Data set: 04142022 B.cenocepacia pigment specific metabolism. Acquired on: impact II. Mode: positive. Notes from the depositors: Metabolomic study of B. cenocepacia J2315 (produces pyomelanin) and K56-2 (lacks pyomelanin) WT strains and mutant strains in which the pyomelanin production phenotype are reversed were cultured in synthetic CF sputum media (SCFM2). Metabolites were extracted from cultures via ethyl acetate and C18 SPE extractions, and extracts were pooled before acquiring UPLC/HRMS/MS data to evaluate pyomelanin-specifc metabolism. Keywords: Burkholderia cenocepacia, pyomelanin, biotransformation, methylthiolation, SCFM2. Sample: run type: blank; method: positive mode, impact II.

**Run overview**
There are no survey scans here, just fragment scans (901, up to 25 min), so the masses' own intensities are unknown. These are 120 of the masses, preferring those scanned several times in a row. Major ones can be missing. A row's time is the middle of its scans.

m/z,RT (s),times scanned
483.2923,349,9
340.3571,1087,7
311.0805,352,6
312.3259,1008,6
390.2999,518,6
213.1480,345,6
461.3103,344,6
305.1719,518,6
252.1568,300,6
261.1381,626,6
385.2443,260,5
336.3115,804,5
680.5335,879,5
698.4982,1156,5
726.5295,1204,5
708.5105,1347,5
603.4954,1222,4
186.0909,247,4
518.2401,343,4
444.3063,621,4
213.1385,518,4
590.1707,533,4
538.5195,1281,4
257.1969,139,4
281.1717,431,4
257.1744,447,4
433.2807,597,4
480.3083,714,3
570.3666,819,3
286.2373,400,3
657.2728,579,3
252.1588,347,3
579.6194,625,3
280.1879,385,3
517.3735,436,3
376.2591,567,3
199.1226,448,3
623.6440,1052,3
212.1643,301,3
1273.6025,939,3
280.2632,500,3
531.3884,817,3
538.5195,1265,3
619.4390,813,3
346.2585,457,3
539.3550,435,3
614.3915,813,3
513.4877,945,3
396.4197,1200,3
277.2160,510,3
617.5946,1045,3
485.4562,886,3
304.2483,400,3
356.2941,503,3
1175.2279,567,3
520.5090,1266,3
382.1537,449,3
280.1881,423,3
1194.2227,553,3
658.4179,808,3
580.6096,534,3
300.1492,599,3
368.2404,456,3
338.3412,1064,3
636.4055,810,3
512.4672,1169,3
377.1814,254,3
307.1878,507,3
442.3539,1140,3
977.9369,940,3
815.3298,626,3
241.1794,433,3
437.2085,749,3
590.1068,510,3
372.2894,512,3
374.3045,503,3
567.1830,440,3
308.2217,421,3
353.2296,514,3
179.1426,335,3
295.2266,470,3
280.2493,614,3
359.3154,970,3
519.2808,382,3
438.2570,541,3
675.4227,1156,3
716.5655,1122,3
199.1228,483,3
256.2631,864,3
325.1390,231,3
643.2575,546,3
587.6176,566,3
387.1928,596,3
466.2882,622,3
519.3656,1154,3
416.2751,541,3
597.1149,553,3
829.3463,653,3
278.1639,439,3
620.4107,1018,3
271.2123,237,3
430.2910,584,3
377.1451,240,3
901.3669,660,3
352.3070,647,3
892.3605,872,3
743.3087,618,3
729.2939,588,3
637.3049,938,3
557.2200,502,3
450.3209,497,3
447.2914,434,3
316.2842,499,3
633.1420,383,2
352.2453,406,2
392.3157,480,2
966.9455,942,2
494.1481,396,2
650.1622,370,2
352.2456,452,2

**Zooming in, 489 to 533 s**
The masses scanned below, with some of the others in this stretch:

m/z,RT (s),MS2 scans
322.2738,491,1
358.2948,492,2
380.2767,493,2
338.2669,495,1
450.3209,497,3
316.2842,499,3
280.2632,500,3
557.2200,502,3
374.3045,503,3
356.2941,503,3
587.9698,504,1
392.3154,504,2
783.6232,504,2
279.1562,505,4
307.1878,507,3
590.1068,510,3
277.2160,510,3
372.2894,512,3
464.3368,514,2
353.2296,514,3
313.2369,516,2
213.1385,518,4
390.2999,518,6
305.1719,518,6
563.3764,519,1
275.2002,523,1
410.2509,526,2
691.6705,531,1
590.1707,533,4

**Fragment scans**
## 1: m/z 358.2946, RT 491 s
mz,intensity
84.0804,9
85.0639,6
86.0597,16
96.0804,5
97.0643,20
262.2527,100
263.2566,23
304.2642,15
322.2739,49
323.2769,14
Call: Composition C20H40NO4+; not identified further. Estimated probability 0.99.
Peaks: 322.2739 C20H36NO2+ loss of 2 H2O; 262.2527 C18H32N+; 97.0643 C6H9O+; 96.0804 C6H10N+; 86.0597 C4H8NO+; 85.0639 C5H9O+; 84.0804 C5H10N+

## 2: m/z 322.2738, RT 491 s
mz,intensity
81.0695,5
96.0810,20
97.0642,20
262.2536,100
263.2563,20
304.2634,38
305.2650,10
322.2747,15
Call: Ion formula probably C20H36NO2+. This ion alone may not settle the call.

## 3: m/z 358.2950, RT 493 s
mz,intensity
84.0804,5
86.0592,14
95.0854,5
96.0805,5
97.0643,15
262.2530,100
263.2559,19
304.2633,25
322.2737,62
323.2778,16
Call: Composition C20H40NO4+; not identified further. Estimated probability 0.99.
Peaks: 322.2737 C20H36NO2+ loss of 2 H2O; 304.2633 C20H34NO+ loss of 3 H2O; 262.2530 C18H32N+; 97.0643 C6H9O+; 96.0805 C6H10N+; 95.0854 C7H11+; 86.0592 C4H8NO+; 84.0804 C5H10N+

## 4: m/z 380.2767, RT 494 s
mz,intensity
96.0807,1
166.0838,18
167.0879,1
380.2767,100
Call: C20H39NNaO4+; most likely C20H39NO4 as [M+Na]+. No structure assigned. This ion alone may not settle the call. Estimated probability 0.90.
Peaks: 380.2767 C20H39NNaO4+ precursor; 166.0838 C7H13NNaO2+; 96.0807 C6H10N+

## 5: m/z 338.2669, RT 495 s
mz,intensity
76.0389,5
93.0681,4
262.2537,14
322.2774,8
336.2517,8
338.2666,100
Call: Composition C18H37NNaO3+; not identified further. This ion alone may not settle the call.

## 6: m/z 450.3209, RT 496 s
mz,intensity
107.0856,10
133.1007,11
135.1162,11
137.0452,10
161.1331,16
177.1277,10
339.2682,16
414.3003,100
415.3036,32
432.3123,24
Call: Glycoursodeoxycholic acid, CC(CCC(=O)NCC(=O)O)C1CCC2C3C(O)CC4CC(O)CCC4(C)C3CCC12C or a close isomer (C26H43NO5, [M+H]+). Estimated probability 0.94.
Peaks: 414.3003 C26H40NO3+ loss of 2 H2O; 339.2682 C24H35O+; 177.1277 C12H17O+; 135.1162 C10H15+; 133.1007 C10H13+; 107.0856 C8H11+

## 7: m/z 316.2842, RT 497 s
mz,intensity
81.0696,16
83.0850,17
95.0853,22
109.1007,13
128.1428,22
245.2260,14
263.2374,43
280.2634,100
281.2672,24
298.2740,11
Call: C18H38NO3+; most likely C18H37NO3 as [M+H]+. No structure assigned. Estimated probability 0.97. Class: Fatty Acyls.
Peaks: 298.2740 C18H36NO2+ loss of H2O; 280.2634 C18H34NO+ loss of 2 H2O; 245.2260 C18H29+; 128.1428 C8H18N+ loss of C10H20O3; 109.1007 C8H13+; 95.0853 C7H11+; 83.0850 C6H11+; 81.0696 C6H9+

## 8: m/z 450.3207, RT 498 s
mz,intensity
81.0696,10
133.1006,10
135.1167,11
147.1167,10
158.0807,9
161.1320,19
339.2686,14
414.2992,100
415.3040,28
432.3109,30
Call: Neutral formula C26H43NO5 ([M+H]+); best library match Glycoursodeoxycholic acid, SMILES CC(CCC(=O)NCC(=O)O)C1CCC2C3C(O)CC4CC(O)CCC4(C)C3CCC12C. Alternative with the same formula: glycodeoxycholic acid (CC(CCC(=O)NCC(=O)O)C1CCC2C3CCC4CC(O)CCC4(C)C3CC(O)C12C). (Steroids and steroid derivatives).
Peaks: 432.3109 C26H42NO4+ loss of H2O; 414.2992 C26H40NO3+ loss of 2 H2O; 339.2686 C24H35O+; 161.1320 C12H17+; 158.0807 C7H12NO3+; 147.1167 C11H15+; 135.1167 C10H15+; 133.1006 C10H13+; 81.0696 C6H9+

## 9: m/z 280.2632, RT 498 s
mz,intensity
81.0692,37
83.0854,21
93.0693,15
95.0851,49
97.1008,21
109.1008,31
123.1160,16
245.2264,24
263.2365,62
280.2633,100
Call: Comes out with scan 7, and together they fit one molecule, C18H37NO3, as [M+H]+ there and [M+H-2H2O]+ here. So this ion is probably C18H34NO+.
Peaks: 280.2633 C18H34NO+ precursor; 263.2365 C18H31O+ loss of NH3; 245.2264 C18H29+ loss of H2O + NH3; 123.1160 C9H15+ loss of C9H19NO; 109.1008 C8H13+ loss of C10H21NO; 97.1008 C7H13+ loss of C11H21NO; 95.0851 C7H11+ loss of C11H23NO; 93.0693 C7H9+ loss of C11H25NO; 83.0854 C6H11+ loss of C12H23NO; 81.0692 C6H9+ loss of C12H25NO

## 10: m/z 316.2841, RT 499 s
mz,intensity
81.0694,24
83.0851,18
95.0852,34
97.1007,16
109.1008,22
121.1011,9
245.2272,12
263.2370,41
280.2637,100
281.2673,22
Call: C18H38NO3+; most likely C18H37NO3 as [M+H]+. No structure assigned. Estimated probability 0.99. Class: Fatty Acyls.
Peaks: 280.2637 C18H34NO+ loss of 2 H2O; 263.2370 C18H31O+ loss of 2 H2O + NH3; 121.1011 C9H13+; 109.1008 C8H13+; 97.1007 C7H13+; 95.0852 C7H11+; 83.0851 C6H11+; 81.0694 C6H9+

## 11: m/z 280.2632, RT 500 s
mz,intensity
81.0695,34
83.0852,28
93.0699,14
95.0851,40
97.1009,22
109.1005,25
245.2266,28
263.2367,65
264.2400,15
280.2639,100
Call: Elutes with scan 7, and together they fit one molecule, C18H37NO3, as [M+H]+ there and [M+H-2H2O]+ here. That would make the ion C18H34NO+.
Peaks: 280.2639 C18H34NO+ precursor; 263.2367 C18H31O+ loss of NH3; 245.2266 C18H29+ loss of H2O + NH3; 109.1005 C8H13+ loss of C10H21NO; 97.1009 C7H13+ loss of C11H21NO; 95.0851 C7H11+ loss of C11H23NO; 93.0699 C7H9+ loss of C11H25NO; 83.0852 C6H11+ loss of C12H23NO; 81.0695 C6H9+ loss of C12H25NO

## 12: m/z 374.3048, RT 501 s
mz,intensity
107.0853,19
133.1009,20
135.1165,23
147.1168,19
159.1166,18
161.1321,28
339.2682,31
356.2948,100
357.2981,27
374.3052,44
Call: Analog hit: ChenoDeoxyCholic acid | CC(CCC(=O)O)C1CCC2C3C(O)CC4CC(O)CCC4(C)C3CCC12C | [M+H-H2O]+ | delta -0.9840 | +HN -O. That gives C24H40NO2+. Most simply O replaced by NH (such as acid to amide), position undetermined. The formula is firmer than the structure.
Peaks: 374.3052 C24H40NO2+ precursor; 356.2948 C24H38NO+ loss of H2O; 339.2682 C24H35O+ loss of H2O + NH3; 161.1321 C12H17+; 159.1166 C12H15+; 147.1168 C11H15+; 135.1165 C10H15+; 133.1009 C10H13+; 107.0853 C8H11+

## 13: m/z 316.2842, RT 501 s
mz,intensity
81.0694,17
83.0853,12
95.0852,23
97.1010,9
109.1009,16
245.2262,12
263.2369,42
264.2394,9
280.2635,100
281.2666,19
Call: C18H38NO3+; most likely C18H37NO3 as [M+H]+. No structure assigned. Estimated probability 0.99. Class: Fatty Acyls.
Peaks: 280.2635 C18H34NO+ loss of 2 H2O; 263.2369 C18H31O+ loss of 2 H2O + NH3; 245.2262 C18H29+; 109.1009 C8H13+; 97.1010 C7H13+; 95.0852 C7H11+; 83.0853 C6H11+; 81.0694 C6H9+

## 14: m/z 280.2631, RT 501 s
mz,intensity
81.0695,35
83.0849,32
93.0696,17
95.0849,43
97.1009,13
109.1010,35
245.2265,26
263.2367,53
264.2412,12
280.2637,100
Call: Elutes with scan 7, and the two masses fit one molecule, C18H37NO3, as [M+H]+ there and [M+H-2H2O]+ here. That would make the ion C18H34NO+.
Peaks: 280.2637 C18H34NO+ precursor; 263.2367 C18H31O+ loss of NH3; 245.2265 C18H29+ loss of H2O + NH3; 109.1010 C8H13+ loss of C10H21NO; 97.1009 C7H13+ loss of C11H21NO; 95.0849 C7H11+ loss of C11H23NO; 93.0696 C7H9+ loss of C11H25NO; 83.0849 C6H11+ loss of C12H23NO; 81.0695 C6H9+ loss of C12H25NO

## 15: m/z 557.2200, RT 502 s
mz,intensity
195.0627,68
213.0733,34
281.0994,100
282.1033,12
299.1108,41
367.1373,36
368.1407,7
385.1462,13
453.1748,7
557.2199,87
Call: [M+Na]+ of C24H38O13, probably CC(O)CC(=O)OC(C)CC(=O)OC(C)CC(=O)OC(C)CC(=O)OC(C)CC(=O)OC(C)CC(=O)O. Estimated probability 0.79.
Ranked candidates for C24H38O13 [M+Na]+: CC(O)CC(=O)OC(C)CC(=O)OC(C)CC(=O)OC(C)CC(=O)OC(C)CC(=O)OC(C)CC(=O)O, p=79%; something else, p=21%
Peaks: 557.2199 C24H38NaO13+ precursor; 453.1748 C22H29O10+; 385.1462 C16H26NaO9+ loss of C8H12O4; 367.1373 C18H23O8+; 299.1108 C14H19O7+; 281.0994 C12H18NaO6+; 213.0733 C8H14NaO5+; 195.0627 C8H12NaO4+

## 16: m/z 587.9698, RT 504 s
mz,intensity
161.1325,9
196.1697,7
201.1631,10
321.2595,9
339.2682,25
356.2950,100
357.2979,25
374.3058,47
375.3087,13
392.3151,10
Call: By mass alone: 161.1325 C12H17+.

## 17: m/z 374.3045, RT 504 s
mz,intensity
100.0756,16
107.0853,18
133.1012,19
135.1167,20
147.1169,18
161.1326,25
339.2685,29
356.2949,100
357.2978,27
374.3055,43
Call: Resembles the [M+H-H2O]+ spectrum of ChenoDeoxyCholic acid (CC(CCC(=O)O)C1CCC2C3C(O)CC4CC(O)CCC4(C)C3CCC12C, m/z 375.2894); the precursor differs by +HN -O. Ion formula C24H40NO2+. Reads as O replaced by NH (such as acid to amide). The formula is firmer than the structure.
Peaks: 374.3055 C24H40NO2+ precursor; 356.2949 C24H38NO+ loss of H2O; 339.2685 C24H35O+ loss of H2O + NH3; 161.1326 C12H17+; 147.1169 C11H15+; 135.1167 C10H15+; 133.1012 C10H13+; 107.0853 C8H11+

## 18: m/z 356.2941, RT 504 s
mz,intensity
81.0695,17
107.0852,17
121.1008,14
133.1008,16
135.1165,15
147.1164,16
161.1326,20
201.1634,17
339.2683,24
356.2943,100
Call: Composition C24H38NO+; not identified further. Estimated probability 0.99. Class: Steroids and steroid derivatives.
Peaks: 356.2943 C24H38NO+ precursor; 339.2683 C24H35O+ loss of NH3; 201.1634 C15H21+ loss of C9H17NO; 161.1326 C12H17+ loss of C12H21NO; 147.1164 C11H15+; 135.1165 C10H15+; 133.1008 C10H13+; 121.1008 C9H13+; 107.0852 C8H11+; 81.0695 C6H9+

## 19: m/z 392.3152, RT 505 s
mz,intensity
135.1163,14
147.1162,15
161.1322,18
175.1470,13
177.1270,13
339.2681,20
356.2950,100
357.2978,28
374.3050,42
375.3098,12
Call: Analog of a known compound (CC(CCC(=O)OCCN)C1CCC2C3CC(O)C4CC(O)CCC4(C)C3CCC12C); mass difference -44.0262, -C2H4O. That gives C24H41NO3 ([M+H]+). The formula is firmer than the structure.
Peaks: 374.3050 C24H40NO2+ loss of H2O; 356.2950 C24H38NO+ loss of 2 H2O; 339.2681 C24H35O+ loss of 2 H2O + NH3; 177.1270 C12H17O+; 175.1470 C13H19+; 161.1322 C12H17+; 147.1162 C11H15+; 135.1163 C10H15+

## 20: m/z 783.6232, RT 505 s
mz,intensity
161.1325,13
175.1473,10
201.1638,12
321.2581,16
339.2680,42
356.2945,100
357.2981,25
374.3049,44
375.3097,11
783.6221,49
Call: Comes out with scan 19, and the two masses fit one molecule, C24H41NO3, as [M+H]+ there and [2M+H]+ here. That would make the ion C48H83N2O6+.
Peaks: 783.6221 C48H83N2O6+ precursor; 374.3049 C24H40NO2+; 356.2945 C24H38NO+; 339.2680 C24H35O+; 321.2581 C24H33+; 201.1638 C15H21+; 175.1473 C13H19+; 161.1325 C12H17+

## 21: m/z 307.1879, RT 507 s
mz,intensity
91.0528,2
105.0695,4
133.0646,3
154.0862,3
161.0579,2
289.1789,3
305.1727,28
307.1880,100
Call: Ion formula probably C16H28NaO4+.

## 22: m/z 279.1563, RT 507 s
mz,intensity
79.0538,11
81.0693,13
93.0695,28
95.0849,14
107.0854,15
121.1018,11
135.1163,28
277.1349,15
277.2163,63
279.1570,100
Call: Ion formula probably C14H24NaO4+. Estimated probability 0.61.
Peaks: 279.1570 C14H24NaO4+ precursor; 135.1163 C10H15+ loss of C4H9NaO4; 121.1018 C9H13+ loss of C5H11NaO4; 107.0854 C8H11+ loss of C6H13NaO4; 95.0849 C7H11+ loss of C7H13NaO4; 93.0695 C7H9+ loss of C7H15NaO4; 81.0693 C6H9+ loss of C8H15NaO4; 79.0538 C6H7+

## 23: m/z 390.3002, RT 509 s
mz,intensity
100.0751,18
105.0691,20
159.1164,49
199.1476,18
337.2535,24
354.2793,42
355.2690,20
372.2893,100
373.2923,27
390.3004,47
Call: Composition C24H40NO3+; not identified further. Estimated probability 1.00. Class: Steroids and steroid derivatives.
Peaks: 390.3004 C24H40NO3+ precursor; 372.2893 C24H38NO2+ loss of H2O; 354.2793 C24H36NO+ loss of 2 H2O; 199.1476 C15H19+ loss of C9H21NO3; 159.1164 C12H15+; 105.0691 C8H9+; 100.0751 C5H10NO+

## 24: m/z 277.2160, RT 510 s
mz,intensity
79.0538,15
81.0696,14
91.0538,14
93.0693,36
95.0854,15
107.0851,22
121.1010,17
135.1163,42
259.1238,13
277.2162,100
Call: Composition C18H29O2+; not identified further. Estimated probability 1.00.
Peaks: 277.2162 C18H29O2+ precursor; 135.1163 C10H15+ loss of C8H14O2; 121.1010 C9H13+ loss of C9H16O2; 107.0851 C8H11+ loss of C10H18O2; 95.0854 C7H11+ loss of C11H18O2; 93.0693 C7H9+ loss of C11H20O2; 91.0538 C7H7+ loss of C11H22O2; 81.0696 C6H9+ loss of C12H20O2; 79.0538 C6H7+ loss of C12H22O2

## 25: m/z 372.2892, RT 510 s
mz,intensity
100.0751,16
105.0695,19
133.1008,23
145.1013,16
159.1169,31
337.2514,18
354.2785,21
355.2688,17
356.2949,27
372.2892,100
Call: Level 3: related to the [M+H-2H2O]+ ion of Muricholic acid, CC(CCC(=O)O)C1CCC2C3C(O)C(O)C4CC(O)CCC4(C)C3CCC12C, with +HN -O (-0.9840 Da). That gives C24H38NO2+. The link is tentative.
Peaks: 372.2892 C24H38NO2+ precursor; 354.2785 C24H36NO+ loss of H2O; 337.2514 C24H33O+ loss of H2O + NH3; 159.1169 C12H15+; 145.1013 C11H13+; 133.1008 C10H13+; 105.0695 C8H9+; 100.0751 C5H10NO+

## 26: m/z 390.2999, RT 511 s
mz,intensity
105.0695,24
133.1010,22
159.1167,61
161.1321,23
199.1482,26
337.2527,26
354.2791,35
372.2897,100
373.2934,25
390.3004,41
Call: Composition C24H40NO3+; not identified further. Estimated probability 1.00. Class: Steroids and steroid derivatives.
Peaks: 390.3004 C24H40NO3+ precursor; 372.2897 C24H38NO2+ loss of H2O; 354.2791 C24H36NO+ loss of 2 H2O; 337.2527 C24H33O+ loss of 2 H2O + NH3; 199.1482 C15H19+ loss of C9H21NO3; 161.1321 C12H17+; 159.1167 C12H15+; 133.1010 C10H13+; 105.0695 C8H9+

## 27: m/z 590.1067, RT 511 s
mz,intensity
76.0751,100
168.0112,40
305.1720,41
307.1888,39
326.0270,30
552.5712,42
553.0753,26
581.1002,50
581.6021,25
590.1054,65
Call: By mass alone: 76.0751 C3H10NO+.

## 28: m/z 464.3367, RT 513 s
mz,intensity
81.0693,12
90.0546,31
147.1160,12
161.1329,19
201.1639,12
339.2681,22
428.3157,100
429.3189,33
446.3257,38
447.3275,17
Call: C27H46NO5+; most likely C27H45NO5 as [M+H]+. No structure assigned. Estimated probability 0.97. Class: Steroids and steroid derivatives.
Peaks: 446.3257 C27H44NO4+ loss of H2O; 428.3157 C27H42NO3+ loss of 2 H2O; 339.2681 C24H35O+; 201.1639 C15H21+; 161.1329 C12H17+; 147.1160 C11H15+; 90.0546 C3H8NO2+; 81.0693 C6H9+

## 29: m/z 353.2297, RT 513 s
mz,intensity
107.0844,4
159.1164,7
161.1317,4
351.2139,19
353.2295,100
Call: Ion formula probably C18H34NaO5+.

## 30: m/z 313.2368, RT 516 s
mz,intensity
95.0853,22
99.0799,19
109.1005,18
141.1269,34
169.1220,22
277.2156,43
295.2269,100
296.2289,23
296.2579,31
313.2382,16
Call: Composition C18H33O4+; not identified further. Estimated probability 1.00.
Peaks: 313.2382 C18H33O4+ precursor; 295.2269 C18H31O3+ loss of H2O; 277.2156 C18H29O2+ loss of 2 H2O; 169.1220 C10H17O2+ loss of C8H16O2; 141.1269 C9H17O+ loss of C9H16O3; 109.1005 C8H13+; 99.0799 C6H11O+; 95.0853 C7H11+

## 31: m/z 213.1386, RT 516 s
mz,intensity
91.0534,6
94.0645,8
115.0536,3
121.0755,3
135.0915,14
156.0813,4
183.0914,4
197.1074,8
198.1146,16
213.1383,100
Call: C14H17N2+; most likely C14H16N2 as [M+H]+. No structure assigned. Estimated probability 0.99. Class: Diazines.
Peaks: 213.1383 C14H17N2+ precursor; 198.1146 C13H14N2+•; 197.1074 C13H13N2+ loss of CH4; 183.0914 C12H11N2+ loss of C2H6; 156.0813 C11H10N+ loss of C3H7N; 135.0915 C8H11N2+ loss of C6H6; 121.0755 C7H9N2+ loss of C7H8; 115.0536 C9H7+ loss of C5H10N2; 94.0645 C6H8N+ loss of C8H9N; 91.0534 C7H7+ loss of C7H10N2

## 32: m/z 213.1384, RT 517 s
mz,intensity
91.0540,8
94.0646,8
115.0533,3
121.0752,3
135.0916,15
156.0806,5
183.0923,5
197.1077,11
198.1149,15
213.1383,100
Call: C14H17N2+; most likely C14H16N2 as [M+H]+. No structure assigned. Estimated probability 0.99. Class: Diazines.
Peaks: 213.1383 C14H17N2+ precursor; 198.1149 C13H14N2+•; 197.1077 C13H13N2+ loss of CH4; 156.0806 C11H10N+ loss of C3H7N; 135.0916 C8H11N2+ loss of C6H6; 121.0752 C7H9N2+ loss of C7H8; 115.0533 C9H7+ loss of C5H10N2; 94.0646 C6H8N+ loss of C8H9N; 91.0540 C7H7+ loss of C7H10N2

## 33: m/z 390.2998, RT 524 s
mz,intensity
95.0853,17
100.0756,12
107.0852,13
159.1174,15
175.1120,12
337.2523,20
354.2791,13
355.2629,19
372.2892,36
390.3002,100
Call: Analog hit: a known compound | CC(CCC(=O)O)C1CCC2C3CC(=O)C4CC(O)CCC4(C)C3CCC12C | [M+H]+ | delta -0.9840 | +HN -O. Likely C24H39NO3, observed as [M+H]+. The formula is firmer than the structure.
Peaks: 390.3002 C24H40NO3+ precursor; 372.2892 C24H38NO2+ loss of H2O; 355.2629 C24H35O2+ loss of H2O + NH3; 354.2791 C24H36NO+ loss of 2 H2O; 337.2523 C24H33O+ loss of 2 H2O + NH3; 175.1120 C12H15O+; 107.0852 C8H11+; 100.0756 C5H10NO+; 95.0853 C7H11+

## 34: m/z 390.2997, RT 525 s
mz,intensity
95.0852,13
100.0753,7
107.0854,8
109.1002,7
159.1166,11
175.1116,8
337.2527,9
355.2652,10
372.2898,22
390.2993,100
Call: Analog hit: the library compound | CC(CCC(=O)O)C1CCC2C3CC(=O)C4CC(O)CCC4(C)C3CCC12C | [M+H]+ | delta -0.9840 | +HN -O. That gives C24H39NO3 ([M+H]+). Most simply O replaced by NH (such as acid to amide), position undetermined. The scaffold is a hypothesis.
Peaks: 390.2993 C24H40NO3+ precursor; 372.2898 C24H38NO2+ loss of H2O; 337.2527 C24H33O+ loss of 2 H2O + NH3; 175.1116 C12H15O+; 159.1166 C12H15+; 109.1002 C8H13+; 107.0854 C8H11+; 100.0753 C5H10NO+; 95.0852 C7H11+

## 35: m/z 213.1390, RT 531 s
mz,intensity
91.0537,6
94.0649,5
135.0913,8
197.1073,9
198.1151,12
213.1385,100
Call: C14H17N2+; most likely C14H16N2 as [M+H]+. No structure assigned. Estimated probability 0.98. Class: Diazines.
Peaks: 213.1385 C14H17N2+ precursor; 198.1151 C13H14N2+•; 197.1073 C13H13N2+ loss of CH4; 135.0913 C8H11N2+ loss of C6H6; 94.0649 C6H8N+ loss of C8H9N; 91.0537 C7H7+ loss of C7H10N2

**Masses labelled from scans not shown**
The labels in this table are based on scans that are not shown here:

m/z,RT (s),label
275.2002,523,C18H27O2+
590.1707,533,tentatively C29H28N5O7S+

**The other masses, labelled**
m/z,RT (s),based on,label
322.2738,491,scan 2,tentatively C20H36NO2+
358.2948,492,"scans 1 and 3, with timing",probably [M+H]+ of the molecule that gives 380.2767 (C20H39NO4)
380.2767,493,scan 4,probably C20H39NO4 [M+Na]+
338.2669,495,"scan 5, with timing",probably [M+Na]+ of the molecule that gives 316.2842 (C18H37NO3)
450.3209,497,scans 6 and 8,"Glycoursodeoxycholic acid or an isomer, C26H43NO5 [M+H]+"
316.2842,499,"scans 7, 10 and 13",probably C18H37NO3 [M+H]+
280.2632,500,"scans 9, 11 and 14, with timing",probably [M+H-2H2O]+ of the molecule that gives 316.2842 (C18H37NO3)
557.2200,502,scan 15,"likely CC(O)CC(=O)OC(C)CC(=O)OC(C)CC(=O)OC(C)CC(=O)OC(C)CC(=O)OC(C)CC(=O)O, C24H38O13 [M+Na]+, usually a lab contaminant"
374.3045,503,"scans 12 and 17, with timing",probably [M+H-H2O]+ of the molecule that gives 392.3154 (C24H41NO3)
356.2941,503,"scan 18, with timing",probably [M+H-2H2O]+ of the molecule that gives 392.3154 (C24H41NO3)
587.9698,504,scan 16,not assigned
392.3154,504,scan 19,probably C24H41NO3 [M+H]+
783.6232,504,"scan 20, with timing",probably [2M+H]+ of the molecule that gives 392.3154 (C24H41NO3)
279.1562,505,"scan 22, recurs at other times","tentatively C14H24NaO4+ (perhaps background, or a peak's tail)"
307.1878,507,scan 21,tentatively C16H28NaO4+
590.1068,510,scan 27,not assigned
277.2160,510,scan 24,C18H29O2+
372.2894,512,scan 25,C24H38NO2+
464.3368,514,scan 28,probably C27H45NO5 [M+H]+
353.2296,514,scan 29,tentatively C18H34NaO5+
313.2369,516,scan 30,C18H33O4+
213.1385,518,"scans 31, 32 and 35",probably C14H16N2 [M+H]+
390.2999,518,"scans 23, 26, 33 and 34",probably C24H39NO3 [M+H]+
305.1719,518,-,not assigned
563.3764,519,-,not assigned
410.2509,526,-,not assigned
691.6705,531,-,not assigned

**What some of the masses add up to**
- At 493 s, 2 masses probably come from one molecule, C20H39NO4: 380.2767 [M+Na]+ and 358.2948 [M+H]+.
- At 499 s, 3 masses probably come from one molecule, C18H37NO3: 316.2842 [M+H]+, 338.2669 [M+Na]+ and 280.2632 [M+H-2H2O]+.
- At 504 s, 4 masses probably come from one molecule, C24H41NO3: 392.3154 [M+H]+, 374.3045 [M+H-H2O]+, 356.2941 [M+H-2H2O]+ and 783.6232 [2M+H]+.